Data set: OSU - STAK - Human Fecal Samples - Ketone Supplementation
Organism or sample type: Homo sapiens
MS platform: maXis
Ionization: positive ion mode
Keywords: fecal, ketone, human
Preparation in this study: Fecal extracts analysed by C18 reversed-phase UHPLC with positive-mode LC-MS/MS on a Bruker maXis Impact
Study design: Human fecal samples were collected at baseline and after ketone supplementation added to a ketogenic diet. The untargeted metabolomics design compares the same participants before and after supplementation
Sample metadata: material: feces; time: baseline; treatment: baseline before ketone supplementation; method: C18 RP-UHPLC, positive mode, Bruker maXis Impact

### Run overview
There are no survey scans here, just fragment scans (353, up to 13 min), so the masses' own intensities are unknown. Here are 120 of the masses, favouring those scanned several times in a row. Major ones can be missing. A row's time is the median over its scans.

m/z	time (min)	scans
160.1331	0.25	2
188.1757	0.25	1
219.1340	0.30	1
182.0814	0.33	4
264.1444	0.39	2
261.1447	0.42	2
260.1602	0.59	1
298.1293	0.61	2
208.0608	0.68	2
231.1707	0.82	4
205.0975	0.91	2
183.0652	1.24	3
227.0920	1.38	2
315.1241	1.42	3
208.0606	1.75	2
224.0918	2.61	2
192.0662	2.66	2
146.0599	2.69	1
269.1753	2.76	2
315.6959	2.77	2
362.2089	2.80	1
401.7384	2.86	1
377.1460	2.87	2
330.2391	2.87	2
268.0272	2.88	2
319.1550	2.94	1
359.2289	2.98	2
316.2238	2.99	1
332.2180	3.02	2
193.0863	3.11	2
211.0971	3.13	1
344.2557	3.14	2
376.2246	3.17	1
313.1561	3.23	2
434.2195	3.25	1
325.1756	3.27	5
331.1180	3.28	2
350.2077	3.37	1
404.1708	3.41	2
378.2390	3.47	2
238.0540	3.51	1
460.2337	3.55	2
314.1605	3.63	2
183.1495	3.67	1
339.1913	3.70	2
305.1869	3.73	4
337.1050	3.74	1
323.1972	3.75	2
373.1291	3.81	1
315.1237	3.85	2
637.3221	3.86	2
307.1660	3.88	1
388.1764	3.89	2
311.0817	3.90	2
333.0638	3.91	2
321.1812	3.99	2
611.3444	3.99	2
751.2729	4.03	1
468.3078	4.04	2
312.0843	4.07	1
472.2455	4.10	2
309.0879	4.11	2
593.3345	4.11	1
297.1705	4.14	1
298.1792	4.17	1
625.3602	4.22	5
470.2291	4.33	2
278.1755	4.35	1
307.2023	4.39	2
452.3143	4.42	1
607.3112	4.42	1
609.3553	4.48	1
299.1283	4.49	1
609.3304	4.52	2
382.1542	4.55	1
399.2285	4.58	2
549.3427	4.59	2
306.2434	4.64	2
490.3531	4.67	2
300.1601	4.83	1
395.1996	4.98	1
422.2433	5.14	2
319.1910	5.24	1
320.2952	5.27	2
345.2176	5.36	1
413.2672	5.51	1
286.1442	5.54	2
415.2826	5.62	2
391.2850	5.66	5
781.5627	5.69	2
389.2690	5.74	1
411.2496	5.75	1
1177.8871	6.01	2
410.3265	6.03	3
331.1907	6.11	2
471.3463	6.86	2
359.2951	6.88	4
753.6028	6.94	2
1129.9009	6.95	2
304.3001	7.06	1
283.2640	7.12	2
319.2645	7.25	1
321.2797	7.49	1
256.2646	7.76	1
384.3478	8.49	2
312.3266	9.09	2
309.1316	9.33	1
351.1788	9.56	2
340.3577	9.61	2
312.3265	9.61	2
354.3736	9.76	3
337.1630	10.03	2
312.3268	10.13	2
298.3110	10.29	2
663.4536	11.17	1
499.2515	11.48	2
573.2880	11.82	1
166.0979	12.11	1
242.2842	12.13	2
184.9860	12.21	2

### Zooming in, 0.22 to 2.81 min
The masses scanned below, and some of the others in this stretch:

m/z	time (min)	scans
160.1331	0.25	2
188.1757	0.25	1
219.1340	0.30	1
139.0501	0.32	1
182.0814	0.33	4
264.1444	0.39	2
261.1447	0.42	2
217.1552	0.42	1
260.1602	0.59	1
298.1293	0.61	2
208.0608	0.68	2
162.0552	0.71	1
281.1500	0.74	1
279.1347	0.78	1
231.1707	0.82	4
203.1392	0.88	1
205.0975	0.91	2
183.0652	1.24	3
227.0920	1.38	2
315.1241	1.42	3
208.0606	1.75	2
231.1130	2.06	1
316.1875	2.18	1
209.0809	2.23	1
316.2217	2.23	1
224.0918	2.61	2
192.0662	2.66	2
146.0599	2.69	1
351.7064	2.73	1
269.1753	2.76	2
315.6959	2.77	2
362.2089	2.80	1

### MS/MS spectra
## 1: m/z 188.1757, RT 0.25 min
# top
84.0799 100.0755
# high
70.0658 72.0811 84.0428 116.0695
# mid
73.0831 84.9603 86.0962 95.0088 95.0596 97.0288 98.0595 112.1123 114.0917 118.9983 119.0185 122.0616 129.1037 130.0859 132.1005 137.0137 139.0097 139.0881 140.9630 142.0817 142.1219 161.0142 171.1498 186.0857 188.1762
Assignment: Assigned ions: 100.0755 C5H10NO+, 84.0799 C5H10N+, 72.0811 C4H10N+. Ion C9H22N3O+, likely [M+H]+ of C9H21N3O; structure open. Likely class: Carboximidic acids and derivatives.
Candidates for C9H21N3O [M+H]+, with the chance of each:
  N1-Acetylspermidine, CC(=O)NCCCNCCCCN, p=0.21
  N8-Acetylspermidine, CC(=O)NCCCCNCCCN, p=0.03
  something else, p=0.76

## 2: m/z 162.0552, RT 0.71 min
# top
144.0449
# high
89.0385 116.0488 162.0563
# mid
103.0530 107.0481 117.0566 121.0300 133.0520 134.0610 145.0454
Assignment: The ion is C9H8NO2+. Possibly formed in the source.

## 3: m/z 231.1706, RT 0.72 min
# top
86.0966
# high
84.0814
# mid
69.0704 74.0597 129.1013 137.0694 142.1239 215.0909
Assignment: Fragment formulas: 86.0966 C5H12N+, 84.0814 C5H10N+. Tentatively H-Ile-Val-OH, CCC(C)C(N)C(=O)NC(C(=O)O)C(C)C or a related isomer (C11H22N2O3, [M+H]+). Likely class: Carboxylic acids and derivatives.
Candidates for C11H22N2O3 [M+H]+, with the chance of each:
  H-Ile-Val-OH, CCC(C)C(N)C(=O)NC(C(=O)O)C(C)C, p=0.49
  Leucylvaline, CC(C)CC(N)C(=O)NC(C(=O)O)C(C)C, p=0.06
  something else, p=0.45

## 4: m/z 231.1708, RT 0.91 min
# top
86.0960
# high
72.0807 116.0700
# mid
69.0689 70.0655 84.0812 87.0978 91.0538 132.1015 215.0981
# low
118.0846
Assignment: Peaks explained: 116.0700 C5H10NO2+, 86.0960 C5H12N+, 72.0807 C4H10N+, 70.0655 C4H8N+. Tentatively H-Ile-Val-OH, CCC(C)C(N)C(=O)NC(C(=O)O)C(C)C or a related isomer (C11H22N2O3, [M+H]+). Likely class: Carboxylic acids and derivatives.
Candidates for C11H22N2O3 [M+H]+, with the chance of each:
  H-Ile-Val-OH, CCC(C)C(N)C(=O)NC(C(=O)O)C(C)C, p=0.11
  Leucylvaline, CC(C)CC(N)C(=O)NC(C(=O)O)C(C)C, p=0.09
  something else, p=0.80

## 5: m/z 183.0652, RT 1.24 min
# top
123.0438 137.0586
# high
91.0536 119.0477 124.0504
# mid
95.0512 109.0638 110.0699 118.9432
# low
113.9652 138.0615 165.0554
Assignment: Mass differences fit CH2O2 to 137.0586, C2H4O2 to 123.0438, CH2O2 + H2O to 119.0477, C2H2O3 to 109.0638. Low-mass fragments fit 124.0504 C5H6N3O+, 123.0438 C7H7O2+, 91.0536 C7H7+.

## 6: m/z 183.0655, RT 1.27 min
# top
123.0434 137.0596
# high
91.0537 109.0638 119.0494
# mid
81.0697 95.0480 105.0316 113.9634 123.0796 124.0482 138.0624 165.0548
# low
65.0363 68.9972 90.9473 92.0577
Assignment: Fragment formulas: 137.0596 C8H9O2+, 123.0434 C7H7O2+. Ion C9H11O4+, likely [M+H]+ of C9H10O4; structure open. Likely class: Phenylpropanoic acids.
Candidates for C9H10O4 [M+H]+, with the chance of each:
  3,5-Dihydroxyphenylpropionoic acid, O=C(O)CCc1cc(O)cc(O)c1, p=0.29
  O=C(O)CCC1=CC(=O)C(O)C=C1 (in silico), p=0.03
  Hydroxyphenyllactic acid, O=C(O)C(O)Cc1ccc(O)cc1, p=0.03
  something else, p=0.65

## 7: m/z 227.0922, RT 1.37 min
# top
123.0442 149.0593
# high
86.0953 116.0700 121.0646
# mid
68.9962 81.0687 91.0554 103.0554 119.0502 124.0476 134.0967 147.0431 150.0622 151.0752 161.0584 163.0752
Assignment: Mass differences fit CH2O2 + H2O to 163.0752. Low-mass fragments fit 134.0967 C9H12N+, 123.0442 C7H7O2+, 121.0646 C8H9O+.

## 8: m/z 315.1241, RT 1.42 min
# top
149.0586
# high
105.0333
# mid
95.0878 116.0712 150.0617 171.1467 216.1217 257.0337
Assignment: [M+H]+ of C18H18O5, probably Diethylene glycol dibenzoate, O=C(OCCOCCOC(=O)c1ccccc1)c1ccccc1. This scan alone may not settle the call.
Candidates for C18H18O5 [M+H]+, with the chance of each:
  Diethylene glycol dibenzoate, O=C(OCCOCCOC(=O)c1ccccc1)c1ccccc1, p=0.78
  something else, p=0.22

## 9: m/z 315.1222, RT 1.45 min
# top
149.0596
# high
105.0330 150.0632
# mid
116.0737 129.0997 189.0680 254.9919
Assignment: Fragment formulas: 149.0596 C9H9O2+, 105.0330 C7H5O+. [M+H]+ of C18H18O5, probably Diethylene glycol dibenzoate, O=C(OCCOCCOC(=O)c1ccccc1)c1ccccc1.
Candidates for C18H18O5 [M+H]+, with the chance of each:
  Diethylene glycol dibenzoate, O=C(OCCOCCOC(=O)c1ccccc1)c1ccccc1, p=0.83
  something else, p=0.17

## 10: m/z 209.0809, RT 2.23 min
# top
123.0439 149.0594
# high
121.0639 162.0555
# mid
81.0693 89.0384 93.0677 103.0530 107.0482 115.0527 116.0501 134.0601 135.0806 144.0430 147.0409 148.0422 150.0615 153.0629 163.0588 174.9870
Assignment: Assigned product ions: 149.0594 C9H9O2+, 123.0439 C7H7O2+. The ion is C11H13O4+.

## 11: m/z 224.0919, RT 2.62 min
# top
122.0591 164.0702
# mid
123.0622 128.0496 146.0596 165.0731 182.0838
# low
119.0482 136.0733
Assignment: Mass differences fit C2H4O2 to 164.0702. Best ion formula, uncertain: C11H14NO4+. This spectrum alone may not be enough to confirm it.

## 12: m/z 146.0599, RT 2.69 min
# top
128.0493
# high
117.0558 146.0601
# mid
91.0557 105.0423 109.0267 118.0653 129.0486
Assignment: The ion is C9H8NO+. Possibly formed in the source.

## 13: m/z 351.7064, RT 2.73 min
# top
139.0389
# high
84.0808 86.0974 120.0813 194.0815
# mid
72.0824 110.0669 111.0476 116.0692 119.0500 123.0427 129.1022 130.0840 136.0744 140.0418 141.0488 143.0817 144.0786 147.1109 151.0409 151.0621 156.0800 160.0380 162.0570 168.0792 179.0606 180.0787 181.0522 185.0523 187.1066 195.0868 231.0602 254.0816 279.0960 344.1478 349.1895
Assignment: Low-mass fragments fit 143.0817 C6H11N2O2+, 139.0389 C7H7O3+, 129.1022 C6H13N2O+, 84.0808 C5H10N+.

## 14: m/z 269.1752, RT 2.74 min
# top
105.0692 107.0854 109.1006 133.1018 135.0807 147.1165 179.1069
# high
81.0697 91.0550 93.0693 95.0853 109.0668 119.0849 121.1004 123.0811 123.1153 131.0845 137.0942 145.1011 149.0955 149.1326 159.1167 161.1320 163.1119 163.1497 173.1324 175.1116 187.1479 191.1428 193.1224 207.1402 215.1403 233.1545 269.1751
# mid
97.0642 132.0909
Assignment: Fragments: 179.1069 C11H15O2+, 133.1018 C10H13+. The ion is C15H25O4+. Likely class: Prenol lipids.
Candidates for C15H24O4 [M+H]+, with the chance of each:
  Deoxydihydro-artemisinin, CC1CCC2C(C)C(O)OC3OC4(C)CCC1C32O4, p=0.06
  CC1CCC2C(C)COC3OC4(C)CCC1C32OO4, p=0.04
  something else, p=0.90

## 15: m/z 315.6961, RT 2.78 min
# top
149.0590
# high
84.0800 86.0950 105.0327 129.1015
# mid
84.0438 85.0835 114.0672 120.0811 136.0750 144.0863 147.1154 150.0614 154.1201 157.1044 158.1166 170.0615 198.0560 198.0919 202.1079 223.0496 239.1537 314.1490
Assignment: Low-mass fragments fit 84.0800 C5H10N+, 84.0438 C4H6NO+.

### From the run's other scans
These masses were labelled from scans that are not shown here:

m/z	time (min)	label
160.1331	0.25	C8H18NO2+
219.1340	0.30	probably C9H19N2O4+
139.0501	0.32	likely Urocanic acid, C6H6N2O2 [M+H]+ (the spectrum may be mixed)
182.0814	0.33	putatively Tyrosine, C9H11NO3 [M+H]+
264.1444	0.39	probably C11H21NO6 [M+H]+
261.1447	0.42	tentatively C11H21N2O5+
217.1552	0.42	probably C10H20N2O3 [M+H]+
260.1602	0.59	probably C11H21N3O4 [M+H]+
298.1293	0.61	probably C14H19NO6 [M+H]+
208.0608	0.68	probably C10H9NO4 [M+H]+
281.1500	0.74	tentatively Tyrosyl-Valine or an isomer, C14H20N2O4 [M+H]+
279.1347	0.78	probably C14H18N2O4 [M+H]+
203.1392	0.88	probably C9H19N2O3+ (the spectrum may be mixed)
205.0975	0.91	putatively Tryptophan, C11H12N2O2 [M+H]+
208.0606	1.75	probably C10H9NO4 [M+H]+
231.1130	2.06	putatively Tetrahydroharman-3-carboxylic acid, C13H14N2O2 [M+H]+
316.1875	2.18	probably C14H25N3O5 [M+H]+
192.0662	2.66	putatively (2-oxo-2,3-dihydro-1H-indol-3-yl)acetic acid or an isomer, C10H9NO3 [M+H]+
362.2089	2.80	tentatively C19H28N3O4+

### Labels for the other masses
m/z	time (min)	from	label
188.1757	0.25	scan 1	probably C9H21N3O [M+H]+
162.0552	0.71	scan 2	probably C9H8NO2+
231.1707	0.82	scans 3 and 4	tentatively H-Ile-Val-OH or an isomer, C11H22N2O3 [M+H]+
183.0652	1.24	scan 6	probably C9H10O4 [M+H]+
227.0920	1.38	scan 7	unknown
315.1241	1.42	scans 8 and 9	likely Diethylene glycol dibenzoate, C18H18O5 [M+H]+, usually a lab contaminant
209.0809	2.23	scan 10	C11H13O4+
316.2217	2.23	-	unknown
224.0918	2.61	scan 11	tentatively C11H14NO4+
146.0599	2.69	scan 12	probably C9H8NO+
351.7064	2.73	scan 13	unknown
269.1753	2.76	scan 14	C15H25O4+
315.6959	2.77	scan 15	unknown